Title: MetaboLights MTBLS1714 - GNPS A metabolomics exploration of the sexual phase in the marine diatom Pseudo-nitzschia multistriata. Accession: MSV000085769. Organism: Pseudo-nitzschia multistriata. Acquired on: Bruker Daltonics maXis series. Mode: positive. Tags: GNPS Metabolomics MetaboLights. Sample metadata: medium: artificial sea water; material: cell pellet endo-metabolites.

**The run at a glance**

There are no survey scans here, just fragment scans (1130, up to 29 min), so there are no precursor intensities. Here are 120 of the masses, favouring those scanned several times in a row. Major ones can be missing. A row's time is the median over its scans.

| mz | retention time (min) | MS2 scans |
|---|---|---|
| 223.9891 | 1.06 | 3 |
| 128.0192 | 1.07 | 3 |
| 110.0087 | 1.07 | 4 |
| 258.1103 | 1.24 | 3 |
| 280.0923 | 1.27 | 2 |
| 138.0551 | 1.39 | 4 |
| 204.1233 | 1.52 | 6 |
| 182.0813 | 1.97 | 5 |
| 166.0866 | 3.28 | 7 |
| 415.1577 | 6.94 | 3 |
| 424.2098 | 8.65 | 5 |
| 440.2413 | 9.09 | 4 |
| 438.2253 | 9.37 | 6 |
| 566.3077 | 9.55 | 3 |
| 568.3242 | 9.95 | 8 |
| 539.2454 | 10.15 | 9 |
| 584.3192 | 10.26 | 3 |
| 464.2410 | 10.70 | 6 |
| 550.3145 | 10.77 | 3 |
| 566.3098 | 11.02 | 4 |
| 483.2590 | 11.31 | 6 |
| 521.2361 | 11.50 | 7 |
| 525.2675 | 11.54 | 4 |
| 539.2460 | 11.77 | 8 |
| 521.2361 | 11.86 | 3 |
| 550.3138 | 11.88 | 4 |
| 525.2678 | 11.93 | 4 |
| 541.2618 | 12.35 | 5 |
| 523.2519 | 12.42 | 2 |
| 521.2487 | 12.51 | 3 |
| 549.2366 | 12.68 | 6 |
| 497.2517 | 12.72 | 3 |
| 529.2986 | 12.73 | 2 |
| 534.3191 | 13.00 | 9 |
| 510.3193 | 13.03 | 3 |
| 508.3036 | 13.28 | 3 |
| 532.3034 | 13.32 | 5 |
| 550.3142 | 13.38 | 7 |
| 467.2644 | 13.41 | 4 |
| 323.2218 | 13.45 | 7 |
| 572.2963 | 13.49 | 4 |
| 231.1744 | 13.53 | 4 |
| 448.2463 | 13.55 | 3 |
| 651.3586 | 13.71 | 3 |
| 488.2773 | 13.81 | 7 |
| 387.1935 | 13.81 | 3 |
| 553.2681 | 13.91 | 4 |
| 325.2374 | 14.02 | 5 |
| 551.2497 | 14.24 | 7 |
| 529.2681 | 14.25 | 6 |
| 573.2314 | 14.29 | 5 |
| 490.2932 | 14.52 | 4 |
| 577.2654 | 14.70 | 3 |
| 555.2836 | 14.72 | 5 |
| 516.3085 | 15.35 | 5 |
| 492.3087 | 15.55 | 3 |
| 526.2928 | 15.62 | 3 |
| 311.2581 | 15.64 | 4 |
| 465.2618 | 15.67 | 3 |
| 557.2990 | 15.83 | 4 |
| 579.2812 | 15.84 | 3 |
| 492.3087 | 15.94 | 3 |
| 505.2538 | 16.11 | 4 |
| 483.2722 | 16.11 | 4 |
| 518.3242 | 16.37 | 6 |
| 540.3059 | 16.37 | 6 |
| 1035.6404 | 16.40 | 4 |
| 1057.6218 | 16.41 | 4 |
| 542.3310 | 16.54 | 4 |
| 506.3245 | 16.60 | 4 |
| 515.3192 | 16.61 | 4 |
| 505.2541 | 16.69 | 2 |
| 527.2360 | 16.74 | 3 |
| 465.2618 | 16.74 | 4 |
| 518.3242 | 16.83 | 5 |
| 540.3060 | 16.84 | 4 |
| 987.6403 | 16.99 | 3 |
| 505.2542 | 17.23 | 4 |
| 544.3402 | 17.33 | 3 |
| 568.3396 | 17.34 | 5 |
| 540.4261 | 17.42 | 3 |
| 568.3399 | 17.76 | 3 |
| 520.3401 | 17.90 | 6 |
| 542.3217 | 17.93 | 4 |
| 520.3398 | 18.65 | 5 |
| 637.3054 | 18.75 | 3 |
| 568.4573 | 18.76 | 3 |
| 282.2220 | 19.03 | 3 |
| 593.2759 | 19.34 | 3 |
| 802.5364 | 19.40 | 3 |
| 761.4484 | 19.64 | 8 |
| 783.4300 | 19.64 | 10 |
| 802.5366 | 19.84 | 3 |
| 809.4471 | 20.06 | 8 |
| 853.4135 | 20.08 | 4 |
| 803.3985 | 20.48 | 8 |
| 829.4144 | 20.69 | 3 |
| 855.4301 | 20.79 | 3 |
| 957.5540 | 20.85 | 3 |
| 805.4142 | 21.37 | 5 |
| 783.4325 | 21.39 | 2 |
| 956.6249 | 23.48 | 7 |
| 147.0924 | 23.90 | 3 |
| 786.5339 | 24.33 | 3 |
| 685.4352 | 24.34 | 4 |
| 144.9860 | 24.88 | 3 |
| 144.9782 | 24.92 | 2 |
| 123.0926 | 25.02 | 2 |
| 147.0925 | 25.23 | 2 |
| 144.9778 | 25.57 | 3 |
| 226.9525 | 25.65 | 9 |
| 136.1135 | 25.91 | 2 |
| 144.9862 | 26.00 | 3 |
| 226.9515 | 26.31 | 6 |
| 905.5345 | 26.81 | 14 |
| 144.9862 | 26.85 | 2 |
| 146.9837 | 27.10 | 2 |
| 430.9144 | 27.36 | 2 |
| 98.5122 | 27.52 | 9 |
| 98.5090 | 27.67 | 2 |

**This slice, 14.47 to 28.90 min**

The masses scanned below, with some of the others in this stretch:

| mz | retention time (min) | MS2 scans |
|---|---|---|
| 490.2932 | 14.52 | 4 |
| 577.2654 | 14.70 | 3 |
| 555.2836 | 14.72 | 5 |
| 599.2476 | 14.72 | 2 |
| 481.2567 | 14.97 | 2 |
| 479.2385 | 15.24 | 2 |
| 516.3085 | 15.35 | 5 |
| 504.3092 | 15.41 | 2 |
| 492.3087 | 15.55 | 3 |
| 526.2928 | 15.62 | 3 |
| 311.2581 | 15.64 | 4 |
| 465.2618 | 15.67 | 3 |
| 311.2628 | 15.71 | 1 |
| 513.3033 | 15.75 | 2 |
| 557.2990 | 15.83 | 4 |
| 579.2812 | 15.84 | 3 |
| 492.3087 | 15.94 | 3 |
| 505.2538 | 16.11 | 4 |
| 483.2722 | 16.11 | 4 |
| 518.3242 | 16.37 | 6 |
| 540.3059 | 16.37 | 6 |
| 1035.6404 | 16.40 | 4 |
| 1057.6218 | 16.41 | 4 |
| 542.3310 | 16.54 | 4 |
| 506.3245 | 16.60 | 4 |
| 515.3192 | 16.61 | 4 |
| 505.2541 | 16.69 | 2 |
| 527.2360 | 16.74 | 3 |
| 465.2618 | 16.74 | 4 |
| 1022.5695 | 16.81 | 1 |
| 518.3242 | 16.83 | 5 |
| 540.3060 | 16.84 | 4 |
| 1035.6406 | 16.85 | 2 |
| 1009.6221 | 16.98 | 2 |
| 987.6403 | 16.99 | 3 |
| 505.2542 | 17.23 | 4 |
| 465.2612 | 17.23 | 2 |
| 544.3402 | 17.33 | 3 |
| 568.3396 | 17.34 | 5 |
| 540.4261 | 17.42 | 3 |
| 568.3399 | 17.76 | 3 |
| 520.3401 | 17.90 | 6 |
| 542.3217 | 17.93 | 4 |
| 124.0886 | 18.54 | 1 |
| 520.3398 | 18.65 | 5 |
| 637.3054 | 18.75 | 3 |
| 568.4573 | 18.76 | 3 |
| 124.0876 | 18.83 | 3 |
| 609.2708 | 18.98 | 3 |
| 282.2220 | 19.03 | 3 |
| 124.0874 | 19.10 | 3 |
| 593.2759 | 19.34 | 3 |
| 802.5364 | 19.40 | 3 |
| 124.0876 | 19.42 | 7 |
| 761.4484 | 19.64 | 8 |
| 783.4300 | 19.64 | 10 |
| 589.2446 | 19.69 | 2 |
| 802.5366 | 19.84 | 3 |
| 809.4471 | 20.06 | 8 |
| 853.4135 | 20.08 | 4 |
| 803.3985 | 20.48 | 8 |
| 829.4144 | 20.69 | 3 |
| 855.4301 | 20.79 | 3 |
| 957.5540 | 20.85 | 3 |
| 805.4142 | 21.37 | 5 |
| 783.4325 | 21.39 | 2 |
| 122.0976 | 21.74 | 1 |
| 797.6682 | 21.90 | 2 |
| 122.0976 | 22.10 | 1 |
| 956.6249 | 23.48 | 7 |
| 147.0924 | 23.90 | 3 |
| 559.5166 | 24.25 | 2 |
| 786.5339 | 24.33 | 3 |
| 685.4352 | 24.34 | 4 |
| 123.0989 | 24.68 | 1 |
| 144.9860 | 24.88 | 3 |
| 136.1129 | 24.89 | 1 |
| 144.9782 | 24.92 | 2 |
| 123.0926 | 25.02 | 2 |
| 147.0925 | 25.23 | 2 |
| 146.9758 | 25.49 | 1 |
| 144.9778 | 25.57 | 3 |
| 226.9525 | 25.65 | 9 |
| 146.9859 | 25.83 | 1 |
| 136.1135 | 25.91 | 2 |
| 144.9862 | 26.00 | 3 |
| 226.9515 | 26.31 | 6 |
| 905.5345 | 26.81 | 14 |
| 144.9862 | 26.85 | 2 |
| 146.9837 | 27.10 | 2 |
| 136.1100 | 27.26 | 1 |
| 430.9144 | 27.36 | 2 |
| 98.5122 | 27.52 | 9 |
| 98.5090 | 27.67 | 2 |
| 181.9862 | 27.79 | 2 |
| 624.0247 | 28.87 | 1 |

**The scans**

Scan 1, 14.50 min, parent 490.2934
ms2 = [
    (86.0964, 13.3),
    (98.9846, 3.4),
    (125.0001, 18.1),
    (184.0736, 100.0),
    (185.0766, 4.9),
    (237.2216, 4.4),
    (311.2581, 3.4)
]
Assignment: A weak lead: LPC 16:3, C24H44NO7P, [M+H]+. Estimated probability 0.84.
Peak assignments:
  m/z 86.0964 C5H12N+
  m/z 125.0001 C2H6O4P+
  m/z 184.0736 C5H15NO4P+
  m/z 237.2216 C16H29O+

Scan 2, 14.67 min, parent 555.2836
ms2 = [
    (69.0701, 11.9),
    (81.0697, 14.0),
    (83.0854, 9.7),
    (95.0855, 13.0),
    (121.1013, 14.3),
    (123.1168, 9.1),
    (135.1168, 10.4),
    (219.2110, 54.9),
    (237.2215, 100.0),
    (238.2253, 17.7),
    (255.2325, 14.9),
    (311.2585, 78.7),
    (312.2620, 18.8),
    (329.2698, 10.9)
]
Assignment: Ion C25H47O11S+, likely [M+H]+ of C25H46O11S; structure open. Estimated probability 0.85. Class: Glycerolipids.
Peak assignments:
  m/z 69.0701 C5H9+
  m/z 81.0697 C6H9+
  m/z 83.0854 C6H11+
  m/z 95.0855 C7H11+
  m/z 121.1013 C9H13+
  m/z 123.1168 C9H15+
  m/z 135.1168 C10H15+
  m/z 219.2110 C16H27+
  m/z 237.2215 C16H29O+
  m/z 255.2325 C16H31O2+
  m/z 311.2585 C19H35O3+
  m/z 329.2698 C19H37O4+

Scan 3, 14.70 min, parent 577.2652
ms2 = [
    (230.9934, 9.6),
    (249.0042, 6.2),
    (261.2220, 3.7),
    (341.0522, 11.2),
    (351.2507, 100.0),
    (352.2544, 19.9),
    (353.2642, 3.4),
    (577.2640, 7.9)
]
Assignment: Comes out with scan 2, and the two masses fit one molecule, C25H46O11S, as [M+H]+ there and [M+Na]+ here. A weak lead: SQMG 16:1, C25H46O11S, [M+Na]+. Estimated probability 0.56.
Peak assignments:
  m/z 341.0522 C9H18NaO10S+
  m/z 351.2507 C19H36NaO4+
  m/z 577.2640 C25H46NaO11S+ precursor

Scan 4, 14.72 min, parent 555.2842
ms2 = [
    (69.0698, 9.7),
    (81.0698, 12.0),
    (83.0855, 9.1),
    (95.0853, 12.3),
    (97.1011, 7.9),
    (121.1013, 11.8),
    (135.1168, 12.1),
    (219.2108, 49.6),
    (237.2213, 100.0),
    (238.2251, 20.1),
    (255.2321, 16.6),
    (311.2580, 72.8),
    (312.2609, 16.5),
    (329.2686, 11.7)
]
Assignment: Elutes with scan 3, and together they fit one molecule, C25H46O11S, as [M+Na]+ there and [M+H]+ here. A weak lead: SQMG 16:1, C25H46O11S, [M+H]+. Estimated probability 0.67.
Peak assignments:
  m/z 69.0698 C5H9+
  m/z 81.0698 C6H9+
  m/z 83.0855 C6H11+
  m/z 95.0853 C7H11+
  m/z 97.1011 C7H13+
  m/z 121.1013 C9H13+
  m/z 135.1168 C10H15+
  m/z 219.2108 C16H27+
  m/z 237.2213 C16H29O+
  m/z 255.2321 C16H31O2+
  m/z 311.2580 C19H35O3+
  m/z 329.2686 C19H37O4+

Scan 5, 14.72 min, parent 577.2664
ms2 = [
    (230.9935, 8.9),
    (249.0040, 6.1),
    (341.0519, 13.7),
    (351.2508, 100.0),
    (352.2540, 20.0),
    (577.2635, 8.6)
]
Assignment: Appears at about the same time as scan 2, and together they fit one molecule, C25H46O11S, as [M+H]+ there and [M+Na]+ here. A weak lead: SQMG 16:1, C25H46O11S, [M+Na]+. Estimated probability 0.56.
Peak assignments:
  m/z 341.0519 C9H18NaO10S+
  m/z 351.2508 C19H36NaO4+
  m/z 577.2635 C25H46NaO11S+ precursor

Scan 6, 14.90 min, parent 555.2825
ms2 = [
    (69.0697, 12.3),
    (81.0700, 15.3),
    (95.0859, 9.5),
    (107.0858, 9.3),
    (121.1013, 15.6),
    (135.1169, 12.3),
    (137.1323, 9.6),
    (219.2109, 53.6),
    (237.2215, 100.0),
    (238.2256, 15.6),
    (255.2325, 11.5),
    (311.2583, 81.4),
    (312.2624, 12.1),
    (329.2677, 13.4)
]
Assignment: This mass peaks at the same time as that of scan 3, and the two masses fit one molecule, C25H46O11S, as [M+Na]+ there and [M+H]+ here. So this ion is probably C25H47O11S+.
Peak assignments:
  m/z 69.0697 C5H9+
  m/z 81.0700 C6H9+
  m/z 95.0859 C7H11+
  m/z 107.0858 C8H11+
  m/z 121.1013 C9H13+
  m/z 135.1169 C10H15+
  m/z 137.1323 C10H17+
  m/z 219.2109 C16H27+
  m/z 237.2215 C16H29O+
  m/z 255.2325 C16H31O2+
  m/z 311.2583 C19H35O3+

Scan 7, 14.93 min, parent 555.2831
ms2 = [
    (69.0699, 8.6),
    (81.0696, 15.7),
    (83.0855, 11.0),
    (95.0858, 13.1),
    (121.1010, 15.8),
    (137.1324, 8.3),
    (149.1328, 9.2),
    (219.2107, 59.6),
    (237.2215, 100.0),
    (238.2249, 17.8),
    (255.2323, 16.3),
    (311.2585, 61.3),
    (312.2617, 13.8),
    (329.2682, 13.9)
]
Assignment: This mass peaks at the same time as that of scan 3, and the two masses fit one molecule, C25H46O11S, as [M+Na]+ there and [M+H]+ here. The ion is then C25H47O11S+.
Peak assignments:
  m/z 69.0699 C5H9+
  m/z 81.0696 C6H9+
  m/z 83.0855 C6H11+
  m/z 95.0858 C7H11+
  m/z 121.1010 C9H13+
  m/z 137.1324 C10H17+
  m/z 149.1328 C11H17+
  m/z 219.2107 C16H27+
  m/z 237.2215 C16H29O+
  m/z 255.2323 C16H31O2+
  m/z 311.2585 C19H35O3+
  m/z 329.2682 C19H37O4+

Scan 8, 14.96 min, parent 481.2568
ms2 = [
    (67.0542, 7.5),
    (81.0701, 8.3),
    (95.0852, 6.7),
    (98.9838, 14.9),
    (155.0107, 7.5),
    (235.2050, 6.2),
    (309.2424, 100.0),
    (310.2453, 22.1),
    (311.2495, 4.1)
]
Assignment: Likely the lipid LPG 16:2 (C22H41O9P, [M+H]+). Estimated probability 0.82.
Peak assignments:
  m/z 67.0542 C5H7+
  m/z 81.0701 C6H9+
  m/z 95.0852 C7H11+
  m/z 98.9838 H4O4P+
  m/z 155.0107 C3H8O5P+
  m/z 235.2050 C16H27O+
  m/z 309.2424 C19H33O3+

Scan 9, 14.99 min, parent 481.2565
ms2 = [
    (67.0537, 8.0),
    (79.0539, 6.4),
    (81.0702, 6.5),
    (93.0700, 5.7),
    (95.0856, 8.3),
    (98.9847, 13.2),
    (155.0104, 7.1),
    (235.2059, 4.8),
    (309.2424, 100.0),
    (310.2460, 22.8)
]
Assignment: Likely the lipid LPG 16:2 (C22H41O9P, [M+H]+). Estimated probability 0.85.
Peak assignments:
  m/z 67.0537 C5H7+
  m/z 79.0539 C6H7+
  m/z 81.0702 C6H9+
  m/z 93.0700 C7H9+
  m/z 95.0856 C7H11+
  m/z 98.9847 H4O4P+
  m/z 155.0104 C3H8O5P+
  m/z 235.2059 C16H27O+
  m/z 309.2424 C19H33O3+

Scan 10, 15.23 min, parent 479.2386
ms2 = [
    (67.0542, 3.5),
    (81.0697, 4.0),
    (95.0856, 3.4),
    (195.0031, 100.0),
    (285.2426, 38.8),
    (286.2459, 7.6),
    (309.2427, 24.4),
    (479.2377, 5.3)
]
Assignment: A weak lead: LPG 14:0, C20H41O9P, [M+Na]+. Estimated probability 0.58.
Peak assignments:
  m/z 81.0697 C6H9+
  m/z 195.0031 C3H9NaO6P+
  m/z 285.2426 C17H33O3+
  m/z 309.2427 C19H33O3+
  m/z 479.2377 C20H41NaO9P+ precursor

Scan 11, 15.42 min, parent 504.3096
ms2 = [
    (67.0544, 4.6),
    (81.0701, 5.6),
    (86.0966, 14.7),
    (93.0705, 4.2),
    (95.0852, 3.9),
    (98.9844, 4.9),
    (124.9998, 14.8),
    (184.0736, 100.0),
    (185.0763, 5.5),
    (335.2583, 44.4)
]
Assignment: A weak lead: LPC 17:3, C25H46NO7P, [M+H]+. Estimated probability 0.78.
Peak assignments:
  m/z 67.0544 C5H7+
  m/z 81.0701 C6H9+
  m/z 86.0966 C5H12N+
  m/z 93.0705 C7H9+
  m/z 98.9844 H4O4P+
  m/z 124.9998 C2H6O4P+
  m/z 184.0736 C5H15NO4P+
  m/z 335.2583 C21H35O3+

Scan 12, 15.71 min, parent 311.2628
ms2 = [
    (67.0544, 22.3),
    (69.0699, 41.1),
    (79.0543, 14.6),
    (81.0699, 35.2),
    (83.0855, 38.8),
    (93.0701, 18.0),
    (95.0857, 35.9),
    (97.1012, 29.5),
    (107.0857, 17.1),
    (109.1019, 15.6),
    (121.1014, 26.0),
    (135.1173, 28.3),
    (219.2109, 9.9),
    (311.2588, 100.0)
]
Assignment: By mass alone: 107.0857 C8H11+, 97.1012 C7H13+, 95.0857 C7H11+, 93.0701 C7H9+, 83.0855 C6H11+, 81.0699 C6H9+, 79.0543 C6H7+, 69.0699 C5H9+, 67.0544 C5H7+. No formula scored well. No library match.

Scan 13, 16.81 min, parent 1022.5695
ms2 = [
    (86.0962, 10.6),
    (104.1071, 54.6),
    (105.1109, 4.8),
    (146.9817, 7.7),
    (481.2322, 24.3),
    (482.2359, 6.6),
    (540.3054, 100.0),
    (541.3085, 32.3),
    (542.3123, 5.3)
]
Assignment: By mass alone: 104.1071 C5H14NO+, 86.0962 C5H12N+. Commonly read as 104.1071 (choline), though other structures fit. No formula scored well. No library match.

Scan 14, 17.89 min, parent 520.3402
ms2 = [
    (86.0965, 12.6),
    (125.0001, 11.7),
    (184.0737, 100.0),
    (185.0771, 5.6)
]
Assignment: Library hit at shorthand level: LPC 18:2 | C26H50NO7P | [M+H]+.
Peak assignments:
  m/z 86.0965 C5H12N+
  m/z 125.0001 C2H6O4P+
  m/z 184.0737 C5H15NO4P+

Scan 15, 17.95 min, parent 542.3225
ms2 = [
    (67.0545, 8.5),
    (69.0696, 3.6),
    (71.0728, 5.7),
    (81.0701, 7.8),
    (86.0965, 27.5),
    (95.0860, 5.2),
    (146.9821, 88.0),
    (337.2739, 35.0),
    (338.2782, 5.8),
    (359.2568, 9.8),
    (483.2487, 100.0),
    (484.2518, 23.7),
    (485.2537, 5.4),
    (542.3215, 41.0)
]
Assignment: Appears at about the same time as scan 14, and the two masses fit one molecule, C26H50NO7P, as [M+H]+ there and [M+Na]+ here. So this ion is probably C26H50NNaO7P+.
Peak assignments:
  m/z 67.0545 C5H7+
  m/z 81.0701 C6H9+
  m/z 86.0965 C5H12N+
  m/z 95.0860 C7H11+
  m/z 146.9821 C2H5NaO4P+
  m/z 337.2739 C21H37O3+
  m/z 359.2568 C21H36NaO3+
  m/z 483.2487 C23H41NaO7P+ (loss of C3H9N)
  m/z 542.3215 C26H50NNaO7P+ precursor

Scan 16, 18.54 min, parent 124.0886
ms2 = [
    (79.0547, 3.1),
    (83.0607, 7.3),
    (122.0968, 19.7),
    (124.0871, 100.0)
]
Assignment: Tentative composition C6H10N3+.

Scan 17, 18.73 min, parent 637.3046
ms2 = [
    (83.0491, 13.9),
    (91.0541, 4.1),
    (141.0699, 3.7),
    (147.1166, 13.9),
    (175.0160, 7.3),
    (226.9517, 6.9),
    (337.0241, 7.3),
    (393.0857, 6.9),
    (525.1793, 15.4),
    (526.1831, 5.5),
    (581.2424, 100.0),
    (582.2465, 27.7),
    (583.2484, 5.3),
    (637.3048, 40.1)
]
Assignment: Tentative composition C33H51O8P2+. Estimated probability 0.70.
Peak assignments:
  m/z 83.0491 C5H7O+
  m/z 91.0541 C7H7+
  m/z 147.1166 C11H15+
  m/z 175.0160 C6H8O4P+
  m/z 226.9517 C4H5O7P2+
  m/z 337.0241 C11H15O8P2+
  m/z 393.0857 C15H23O8P2+
  m/z 525.1793 C25H35O8P2+
  m/z 581.2424 C29H43O8P2+ (loss of C4H8)
  m/z 637.3048 C33H51O8P2+ precursor
Ranked candidates for C33H50O8P2 [M+H]+:
  CC(C)(C)c1ccc(OP2(=O)OCC3(CO2)COP(=O)(Oc2ccc(C(C)(C)C)cc2C(C)(C)C)OC3)c(C(C)(C)C)c1, p=48%
  something else, p=52%

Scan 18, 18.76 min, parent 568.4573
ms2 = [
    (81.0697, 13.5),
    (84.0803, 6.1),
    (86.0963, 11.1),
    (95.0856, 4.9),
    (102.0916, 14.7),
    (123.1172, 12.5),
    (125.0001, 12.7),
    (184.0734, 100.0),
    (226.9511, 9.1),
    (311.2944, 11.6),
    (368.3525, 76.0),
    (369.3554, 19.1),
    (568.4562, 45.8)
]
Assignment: By mass alone: 123.1172 C9H15+, 102.0916 C5H12NO+, 86.0963 C5H12N+, 84.0803 C5H10N+, 81.0697 C6H9+. No formula scored well. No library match.

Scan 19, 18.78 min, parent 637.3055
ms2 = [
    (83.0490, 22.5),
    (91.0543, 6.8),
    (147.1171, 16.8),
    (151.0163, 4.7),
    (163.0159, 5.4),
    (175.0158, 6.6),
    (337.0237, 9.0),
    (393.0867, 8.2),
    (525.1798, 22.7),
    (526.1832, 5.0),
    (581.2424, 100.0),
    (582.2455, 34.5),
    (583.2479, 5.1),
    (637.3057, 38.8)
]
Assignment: Tentative composition C33H51O8P2+. Estimated probability 0.70.
Peak assignments:
  m/z 83.0490 C5H7O+
  m/z 91.0543 C7H7+
  m/z 147.1171 C11H15+
  m/z 151.0163 C4H8O4P+
  m/z 163.0159 C5H8O4P+
  m/z 175.0158 C6H8O4P+
  m/z 337.0237 C11H15O8P2+
  m/z 393.0867 C15H23O8P2+
  m/z 525.1798 C25H35O8P2+
  m/z 581.2424 C29H43O8P2+ (loss of C4H8)
  m/z 637.3057 C33H51O8P2+ precursor
Ranked candidates for C33H50O8P2 [M+H]+:
  CC(C)(C)c1ccc(OP2(=O)OCC3(CO2)COP(=O)(Oc2ccc(C(C)(C)C)cc2C(C)(C)C)OC3)c(C(C)(C)C)c1, p=48%
  something else, p=52%

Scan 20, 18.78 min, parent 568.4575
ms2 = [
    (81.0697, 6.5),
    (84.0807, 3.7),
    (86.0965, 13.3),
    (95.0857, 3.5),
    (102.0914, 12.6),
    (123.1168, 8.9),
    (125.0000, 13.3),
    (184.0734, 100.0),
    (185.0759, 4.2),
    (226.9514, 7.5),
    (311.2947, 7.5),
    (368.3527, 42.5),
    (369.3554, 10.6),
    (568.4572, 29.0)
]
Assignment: By mass alone: 123.1168 C9H15+, 102.0914 C5H12NO+, 86.0965 C5H12N+, 81.0697 C6H9+. No formula scored well. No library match.

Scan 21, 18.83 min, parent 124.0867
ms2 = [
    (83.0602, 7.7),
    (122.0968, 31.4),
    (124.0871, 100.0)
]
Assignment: Tentative composition C6H10N3+.

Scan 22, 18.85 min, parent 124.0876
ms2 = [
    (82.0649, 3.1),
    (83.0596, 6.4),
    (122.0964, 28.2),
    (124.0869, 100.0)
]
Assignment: Tentative composition C6H10N3+.

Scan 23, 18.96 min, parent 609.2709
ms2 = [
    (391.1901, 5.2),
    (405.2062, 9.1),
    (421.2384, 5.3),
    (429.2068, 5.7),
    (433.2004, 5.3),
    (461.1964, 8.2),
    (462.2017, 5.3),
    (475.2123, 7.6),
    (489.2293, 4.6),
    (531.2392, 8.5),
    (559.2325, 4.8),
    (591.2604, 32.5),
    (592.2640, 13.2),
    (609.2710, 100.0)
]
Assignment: Tentative composition C35H37N4O6+. Estimated probability 0.87.
Peak assignments:
  m/z 391.1901 C25H27O4+
  m/z 405.2062 C26H29O4+
  m/z 462.2017 C26H28N3O5+
  m/z 531.2392 C33H31N4O3+ (loss of C2H6O3)
  m/z 591.2604 C35H35N4O5+ (loss of H2O)
  m/z 609.2710 C35H37N4O6+ precursor

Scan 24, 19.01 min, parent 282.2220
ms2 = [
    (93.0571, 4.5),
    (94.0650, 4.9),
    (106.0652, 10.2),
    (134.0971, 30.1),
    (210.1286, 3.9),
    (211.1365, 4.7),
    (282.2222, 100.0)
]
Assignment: Tentatively N-phenyl-4-(2,4,4-trimethylpentan-2-yl)aniline, CC(C)(C)CC(C)(C)c1ccc(Nc2ccccc2)cc1 (C20H27N, [M+H]+). Estimated probability 0.55.
Peak assignments:
  m/z 93.0571 C6H7N+•
  m/z 94.0650 C6H8N+
  m/z 106.0652 C7H8N+
  m/z 134.0971 C9H12N+
  m/z 210.1286 C15H16N+ (loss of C5H12)
  m/z 211.1365 C15H17N+•
  m/z 282.2222 C20H28N+ precursor
Ranked candidates for C20H27N [M+H]+:
  N-phenyl-4-(2,4,4-trimethylpentan-2-yl)aniline, CC(C)(C)CC(C)(C)c1ccc(Nc2ccccc2)cc1, p=55%
  DBDPA, CC(C)(C)c1ccc(Nc2ccc(C(C)(C)C)cc2)cc1, p=10%
  4-(2-methylheptan-2-yl)-N-phenylaniline, CCCCCC(C)(C)c1ccc(Nc2ccccc2)cc1, p=6%
  something else, p=29%

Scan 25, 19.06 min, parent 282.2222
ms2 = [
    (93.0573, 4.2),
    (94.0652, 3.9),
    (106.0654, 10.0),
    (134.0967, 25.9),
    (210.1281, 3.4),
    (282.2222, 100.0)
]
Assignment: Tentatively DBDPA, CC(C)(C)c1ccc(Nc2ccc(C(C)(C)C)cc2)cc1 or a related isomer (C20H27N, [M+H]+). Estimated probability 0.51.
Peak assignments:
  m/z 93.0573 C6H7N+•
  m/z 94.0652 C6H8N+
  m/z 106.0654 C7H8N+
  m/z 134.0967 C9H12N+
  m/z 210.1281 C15H16N+ (loss of C5H12)
  m/z 282.2222 C20H28N+ precursor
Ranked candidates for C20H27N [M+H]+:
  DBDPA, CC(C)(C)c1ccc(Nc2ccc(C(C)(C)C)cc2)cc1, p=33%
  N-phenyl-4-(2,4,4-trimethylpentan-2-yl)aniline, CC(C)(C)CC(C)(C)c1ccc(Nc2ccccc2)cc1, p=13%
  CC(C)(C)c1ccc(CC(C)(C)c2ccc(N)cc2)cc1 (in silico), p=4%
  something else, p=50%

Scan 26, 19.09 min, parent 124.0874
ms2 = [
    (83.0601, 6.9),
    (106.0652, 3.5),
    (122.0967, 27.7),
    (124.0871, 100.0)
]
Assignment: Tentative composition C6H10N3+. A better scan would help confirm this.

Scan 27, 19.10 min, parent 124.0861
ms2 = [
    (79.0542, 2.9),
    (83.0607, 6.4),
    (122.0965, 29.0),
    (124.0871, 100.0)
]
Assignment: Ion C6H10N3+, likely [M+H]+ of C6H9N3; structure open.

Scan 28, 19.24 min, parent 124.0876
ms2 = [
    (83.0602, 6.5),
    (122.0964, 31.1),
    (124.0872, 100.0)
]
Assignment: Tentative composition C6H10N3+.

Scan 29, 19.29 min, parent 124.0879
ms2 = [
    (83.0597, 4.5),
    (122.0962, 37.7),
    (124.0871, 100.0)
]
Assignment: Tentative composition C6H10N3+.

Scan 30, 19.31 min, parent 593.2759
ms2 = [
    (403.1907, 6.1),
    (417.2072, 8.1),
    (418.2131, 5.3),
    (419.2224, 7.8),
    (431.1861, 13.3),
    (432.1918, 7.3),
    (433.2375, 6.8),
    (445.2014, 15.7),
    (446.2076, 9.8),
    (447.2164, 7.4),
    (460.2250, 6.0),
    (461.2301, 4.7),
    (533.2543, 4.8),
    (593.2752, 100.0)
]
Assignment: Ion C35H37N4O5+, likely [M+H]+ of C35H36N4O5; structure open. Estimated probability 0.82.
Peak assignments:
  m/z 403.1907 C26H27O4+
  m/z 418.2131 C25H28N3O3+
  m/z 432.1918 C25H26N3O4+
  m/z 433.2375 C28H33O4+
  m/z 446.2076 C26H28N3O4+
  m/z 447.2164 C28H31O5+
  m/z 461.2301 C27H31N3O4+•
  m/z 533.2543 C33H33N4O3+ (loss of C2H4O2)
  m/z 593.2752 C35H37N4O5+ precursor

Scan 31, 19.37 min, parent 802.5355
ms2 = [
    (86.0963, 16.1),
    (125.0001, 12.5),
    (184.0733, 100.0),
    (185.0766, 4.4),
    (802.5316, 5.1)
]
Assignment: Ion C46H77NO8P+, likely [M+H]+ of C46H76NO8P; structure open. Estimated probability 0.85.
Peak assignments:
  m/z 86.0963 C5H12N+
  m/z 125.0001 C2H6O4P+
  m/z 184.0733 C5H15NO4P+
  m/z 802.5316 C46H77NO8P+ precursor

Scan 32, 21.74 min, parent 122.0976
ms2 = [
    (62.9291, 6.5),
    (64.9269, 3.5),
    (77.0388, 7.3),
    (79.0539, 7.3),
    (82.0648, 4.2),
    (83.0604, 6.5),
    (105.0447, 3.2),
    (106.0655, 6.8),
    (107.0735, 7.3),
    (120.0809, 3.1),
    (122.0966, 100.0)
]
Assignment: Ion C8H12N+, likely [M+H]+ of C8H11N; structure open. Estimated probability 0.90.
Peak assignments:
  m/z 77.0388 C6H5+ (loss of C2H7N)
  m/z 79.0539 C6H7+ (loss of C2H5N)
  m/z 82.0648 C5H8N+ (loss of C3H4)
  m/z 106.0655 C7H8N+ (loss of CH4)
  m/z 107.0735 C7H9N+•
  m/z 122.0966 C8H12N+ precursor
Ranked candidates for C8H11N [M+H]+:
  2,5-Xylidine, Cc1ccc(C)c(N)c1, p=15%
  3,5-Xylidine, Cc1cc(C)cc(N)c1, p=11%
  2,3-Xylidine, Cc1cccc(N)c1C, p=9%
  N,N-Dimethylaniline, CN(C)c1ccccc1, p=8%
  2,4-Dimethylaniline, Cc1ccc(N)c(C)c1, p=7%
  something else, p=50%

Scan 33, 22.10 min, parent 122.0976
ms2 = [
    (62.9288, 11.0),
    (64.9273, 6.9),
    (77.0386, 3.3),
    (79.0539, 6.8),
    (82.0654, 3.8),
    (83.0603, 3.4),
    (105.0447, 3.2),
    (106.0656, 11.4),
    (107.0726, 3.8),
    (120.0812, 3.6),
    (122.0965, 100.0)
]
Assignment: Ion C8H12N+, likely [M+H]+ of C8H11N; structure open. Estimated probability 0.90.
Peak assignments:
  m/z 77.0386 C6H5+ (loss of C2H7N)
  m/z 79.0539 C6H7+ (loss of C2H5N)
  m/z 82.0654 C5H8N+ (loss of C3H4)
  m/z 106.0656 C7H8N+ (loss of CH4)
  m/z 107.0726 C7H9N+•
  m/z 122.0965 C8H12N+ precursor
Ranked candidates for C8H11N [M+H]+:
  2,5-Xylidine, Cc1ccc(C)c(N)c1, p=15%
  3,5-Xylidine, Cc1cc(C)cc(N)c1, p=11%
  2,3-Xylidine, Cc1cccc(N)c1C, p=9%
  N,N-Dimethylaniline, CN(C)c1ccccc1, p=8%
  2,4-Dimethylaniline, Cc1ccc(N)c(C)c1, p=7%
  something else, p=50%

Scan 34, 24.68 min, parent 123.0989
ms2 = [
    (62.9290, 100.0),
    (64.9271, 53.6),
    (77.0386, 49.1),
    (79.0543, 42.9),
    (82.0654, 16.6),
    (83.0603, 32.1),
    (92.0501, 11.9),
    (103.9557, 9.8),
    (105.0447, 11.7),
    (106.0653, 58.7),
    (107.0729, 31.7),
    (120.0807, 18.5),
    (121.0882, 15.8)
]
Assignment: No formula scored well. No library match.

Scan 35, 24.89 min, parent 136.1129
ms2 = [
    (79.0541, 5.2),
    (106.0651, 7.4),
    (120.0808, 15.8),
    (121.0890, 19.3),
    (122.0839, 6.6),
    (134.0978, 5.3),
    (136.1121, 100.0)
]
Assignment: Composition C9H14N+; not identified further. Estimated probability 0.92.
Peak assignments:
  m/z 79.0541 C6H7+ (loss of C3H7N)
  m/z 106.0651 C7H8N+ (loss of C2H6)
  m/z 120.0808 C8H10N+ (loss of CH4)
  m/z 121.0890 C8H11N+•
  m/z 136.1121 C9H14N+ precursor

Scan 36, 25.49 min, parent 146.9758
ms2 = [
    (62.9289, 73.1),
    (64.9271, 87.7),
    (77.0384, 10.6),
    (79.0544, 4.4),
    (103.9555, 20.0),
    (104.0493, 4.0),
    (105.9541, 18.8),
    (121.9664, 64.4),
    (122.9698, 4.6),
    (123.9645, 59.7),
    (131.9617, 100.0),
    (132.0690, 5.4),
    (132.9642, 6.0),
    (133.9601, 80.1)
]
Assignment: Reads as inorganic or metal-containing ion. Estimated probability 0.80.

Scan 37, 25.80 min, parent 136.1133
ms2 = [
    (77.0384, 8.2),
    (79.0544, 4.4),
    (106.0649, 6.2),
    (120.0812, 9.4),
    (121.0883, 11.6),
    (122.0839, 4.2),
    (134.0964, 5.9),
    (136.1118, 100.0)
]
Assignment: Composition C9H14N+; not identified further. Estimated probability 0.92.
Peak assignments:
  m/z 77.0384 C6H5+ (loss of C3H9N)
  m/z 79.0544 C6H7+ (loss of C3H7N)
  m/z 106.0649 C7H8N+ (loss of C2H6)
  m/z 120.0812 C8H10N+ (loss of CH4)
  m/z 121.0883 C8H11N+•
  m/z 136.1118 C9H14N+ precursor

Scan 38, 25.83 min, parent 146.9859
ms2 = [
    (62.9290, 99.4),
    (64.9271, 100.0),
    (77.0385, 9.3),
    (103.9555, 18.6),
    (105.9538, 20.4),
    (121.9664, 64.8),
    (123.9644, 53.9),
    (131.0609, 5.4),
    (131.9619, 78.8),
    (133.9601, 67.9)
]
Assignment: Reads as inorganic or metal-containing ion. Estimated probability 0.80.

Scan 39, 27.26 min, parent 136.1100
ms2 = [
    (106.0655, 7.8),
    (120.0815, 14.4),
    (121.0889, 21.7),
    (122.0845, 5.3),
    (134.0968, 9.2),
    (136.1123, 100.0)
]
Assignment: No formula scored well. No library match.

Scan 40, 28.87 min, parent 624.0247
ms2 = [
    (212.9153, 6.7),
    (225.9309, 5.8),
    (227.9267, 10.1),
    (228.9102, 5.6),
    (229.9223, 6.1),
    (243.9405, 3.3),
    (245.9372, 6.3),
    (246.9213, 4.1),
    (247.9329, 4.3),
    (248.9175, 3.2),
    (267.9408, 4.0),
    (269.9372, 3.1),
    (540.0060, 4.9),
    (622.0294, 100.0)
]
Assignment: Reads as inorganic or metal-containing ion. Estimated probability 0.80.

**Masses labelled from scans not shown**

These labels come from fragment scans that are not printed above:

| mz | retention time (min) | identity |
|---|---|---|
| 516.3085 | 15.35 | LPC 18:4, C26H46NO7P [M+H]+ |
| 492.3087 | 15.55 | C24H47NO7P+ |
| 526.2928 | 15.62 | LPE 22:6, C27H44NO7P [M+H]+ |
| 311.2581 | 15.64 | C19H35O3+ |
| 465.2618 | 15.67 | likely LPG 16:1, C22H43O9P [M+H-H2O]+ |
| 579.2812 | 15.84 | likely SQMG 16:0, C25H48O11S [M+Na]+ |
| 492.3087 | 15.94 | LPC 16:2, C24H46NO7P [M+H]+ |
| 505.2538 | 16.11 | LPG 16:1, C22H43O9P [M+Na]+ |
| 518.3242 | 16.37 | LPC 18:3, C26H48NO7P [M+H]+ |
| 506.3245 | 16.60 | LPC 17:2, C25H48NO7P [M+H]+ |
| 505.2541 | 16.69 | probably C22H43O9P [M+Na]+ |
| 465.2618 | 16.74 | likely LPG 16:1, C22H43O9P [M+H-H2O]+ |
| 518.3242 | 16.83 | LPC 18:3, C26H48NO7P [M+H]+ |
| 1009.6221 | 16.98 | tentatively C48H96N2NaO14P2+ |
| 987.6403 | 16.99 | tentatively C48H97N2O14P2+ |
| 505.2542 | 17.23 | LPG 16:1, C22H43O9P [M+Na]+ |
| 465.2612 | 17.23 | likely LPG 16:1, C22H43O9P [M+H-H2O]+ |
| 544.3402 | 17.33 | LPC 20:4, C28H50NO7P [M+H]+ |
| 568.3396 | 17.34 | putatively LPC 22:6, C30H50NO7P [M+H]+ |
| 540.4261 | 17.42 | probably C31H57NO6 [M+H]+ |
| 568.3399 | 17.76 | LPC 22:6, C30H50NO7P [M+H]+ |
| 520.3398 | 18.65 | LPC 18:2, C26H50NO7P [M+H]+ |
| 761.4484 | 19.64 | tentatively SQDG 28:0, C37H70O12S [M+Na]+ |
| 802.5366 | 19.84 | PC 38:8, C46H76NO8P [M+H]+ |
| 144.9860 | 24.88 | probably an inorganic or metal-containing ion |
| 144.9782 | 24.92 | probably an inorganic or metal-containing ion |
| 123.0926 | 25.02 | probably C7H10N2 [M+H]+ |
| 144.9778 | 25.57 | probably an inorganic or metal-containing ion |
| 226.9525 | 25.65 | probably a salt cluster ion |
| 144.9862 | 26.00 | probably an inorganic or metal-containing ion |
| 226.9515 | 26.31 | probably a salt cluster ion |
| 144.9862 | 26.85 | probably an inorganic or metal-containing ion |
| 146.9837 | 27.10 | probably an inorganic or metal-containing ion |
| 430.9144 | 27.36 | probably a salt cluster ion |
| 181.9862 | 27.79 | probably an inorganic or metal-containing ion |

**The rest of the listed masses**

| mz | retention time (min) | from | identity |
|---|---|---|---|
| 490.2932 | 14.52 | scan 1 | tentatively LPC 16:3, C24H44NO7P [M+H]+ |
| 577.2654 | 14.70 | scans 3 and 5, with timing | probably [M+Na]+ of the molecule that gives 555.2836 (tentatively SQMG 16:1) |
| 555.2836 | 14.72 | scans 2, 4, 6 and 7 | tentatively SQMG 16:1, C25H46O11S [M+H]+ |
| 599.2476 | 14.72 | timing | probably [M+2Na-H]+ of the molecule that gives 555.2836 (tentatively SQMG 16:1) |
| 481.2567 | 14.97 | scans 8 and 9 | likely LPG 16:2, C22H41O9P [M+H]+ |
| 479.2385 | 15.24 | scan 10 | tentatively LPG 14:0, C20H41O9P [M+Na]+ |
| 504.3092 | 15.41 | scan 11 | tentatively LPC 17:3, C25H46NO7P [M+H]+ |
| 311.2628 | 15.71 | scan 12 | no label |
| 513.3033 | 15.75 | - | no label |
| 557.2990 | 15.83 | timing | probably [M+H]+ of the molecule that gives 579.2812 (likely SQMG 16:0) |
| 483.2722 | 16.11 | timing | probably [M+H]+ of the molecule that gives 505.2538 (LPG 16:1) |
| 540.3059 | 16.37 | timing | probably [M+Na]+ of the molecule that gives 518.3242 (LPC 18:3) |
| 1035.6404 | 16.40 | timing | probably [2M+H]+ of the molecule that gives 518.3242 (LPC 18:3) |
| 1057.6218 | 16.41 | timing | probably [2M+Na]+ of the molecule that gives 518.3242 (LPC 18:3) |
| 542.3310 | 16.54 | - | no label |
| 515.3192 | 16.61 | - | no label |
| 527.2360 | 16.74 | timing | probably [M+2Na-H]+ of the molecule that gives 505.2541 (C22H43O9P) |
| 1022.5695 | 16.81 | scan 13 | no label |
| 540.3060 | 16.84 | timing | probably [M+Na]+ of the molecule that gives 518.3242 (LPC 18:3) |
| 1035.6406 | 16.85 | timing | probably [2M+H]+ of the molecule that gives 518.3242 (LPC 18:3) |
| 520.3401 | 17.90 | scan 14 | putatively LPC 18:2, C26H50NO7P [M+H]+ |
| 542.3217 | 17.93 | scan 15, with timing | probably [M+Na]+ of the molecule that gives 520.3401 (putatively LPC 18:2) |
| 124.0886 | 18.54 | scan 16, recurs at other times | tentatively C6H10N3+ (perhaps background, or a peak's tail) |
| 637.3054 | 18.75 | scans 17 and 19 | tentatively C33H51O8P2+ |
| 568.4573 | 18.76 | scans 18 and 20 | no label |
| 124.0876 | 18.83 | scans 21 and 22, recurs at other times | tentatively C6H10N3+ (perhaps background, or a peak's tail) |
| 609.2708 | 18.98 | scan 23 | tentatively C35H37N4O6+ |
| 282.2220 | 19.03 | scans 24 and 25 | tentatively N-phenyl-4-(2,4,4-trimethylpentan-2-yl)aniline, C20H27N [M+H]+, usually a lab contaminant |
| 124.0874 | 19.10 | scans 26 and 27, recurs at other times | probably C6H9N3 [M+H]+ (perhaps background, or a peak's tail) |
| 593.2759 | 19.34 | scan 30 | probably C35H36N4O5 [M+H]+ |
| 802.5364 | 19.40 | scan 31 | probably C46H76NO8P [M+H]+ |
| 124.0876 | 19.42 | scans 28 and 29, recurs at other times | tentatively C6H10N3+ (perhaps background, or a peak's tail) |
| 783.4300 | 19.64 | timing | probably [M+2Na-H]+ of the molecule that gives 761.4484 (tentatively SQDG 28:0) |
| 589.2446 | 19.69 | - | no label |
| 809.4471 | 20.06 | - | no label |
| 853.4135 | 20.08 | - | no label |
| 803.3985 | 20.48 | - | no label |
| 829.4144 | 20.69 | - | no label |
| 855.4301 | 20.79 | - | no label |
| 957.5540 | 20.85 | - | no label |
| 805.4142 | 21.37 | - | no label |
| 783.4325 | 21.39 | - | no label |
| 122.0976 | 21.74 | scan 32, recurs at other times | probably C8H11N [M+H]+ (perhaps background, or a peak's tail) |
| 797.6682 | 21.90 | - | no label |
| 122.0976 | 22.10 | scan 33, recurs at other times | probably C8H11N [M+H]+ (perhaps background, or a peak's tail) |
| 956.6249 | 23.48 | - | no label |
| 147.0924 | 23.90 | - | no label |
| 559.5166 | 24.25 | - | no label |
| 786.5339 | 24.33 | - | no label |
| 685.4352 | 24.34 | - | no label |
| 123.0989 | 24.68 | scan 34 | no label |
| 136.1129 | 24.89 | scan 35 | C9H14N+ |
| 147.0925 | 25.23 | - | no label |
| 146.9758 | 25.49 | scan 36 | probably an inorganic or metal-containing ion |
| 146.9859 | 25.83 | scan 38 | probably an inorganic or metal-containing ion |
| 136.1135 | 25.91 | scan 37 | C9H14N+ |
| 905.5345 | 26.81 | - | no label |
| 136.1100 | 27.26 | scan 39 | no label |
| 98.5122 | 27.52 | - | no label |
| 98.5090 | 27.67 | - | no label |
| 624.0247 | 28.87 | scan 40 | probably an inorganic or metal-containing ion |

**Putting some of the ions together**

- At 14.72 min, 3 masses probably come from one molecule, tentatively SQMG 16:1 (C25H46O11S): 555.2836 [M+H]+, 577.2654 [M+Na]+ and 599.2476 [M+2Na-H]+.
- At 15.84 min, 2 masses probably come from one molecule, likely SQMG 16:0 (C25H48O11S): 579.2812 [M+Na]+ and 557.2990 [M+H]+.
- At 16.11 min, 2 masses probably come from one molecule, LPG 16:1 (C22H43O9P): 505.2538 [M+Na]+ and 483.2722 [M+H]+.
- At 16.37 min, 4 masses probably come from one molecule, LPC 18:3 (C26H48NO7P): 518.3242 [M+H]+, 540.3059 [M+Na]+, 1035.6404 [2M+H]+ and 1057.6218 [2M+Na]+.
- At 16.69 min, 2 masses probably come from one molecule, C22H43O9P: 505.2541 [M+Na]+ and 527.2360 [M+2Na-H]+.
- At 16.83 min, 3 masses probably come from one molecule, LPC 18:3 (C26H48NO7P): 518.3242 [M+H]+, 540.3060 [M+Na]+ and 1035.6406 [2M+H]+.
- At 17.90 min, 2 masses probably come from one molecule, putatively LPC 18:2 (C26H50NO7P): 520.3401 [M+H]+ and 542.3217 [M+Na]+.
- At 19.64 min, 2 masses probably come from one molecule, tentatively SQDG 28:0 (C37H70O12S): 761.4484 [M+Na]+ and 783.4300 [M+2Na-H]+.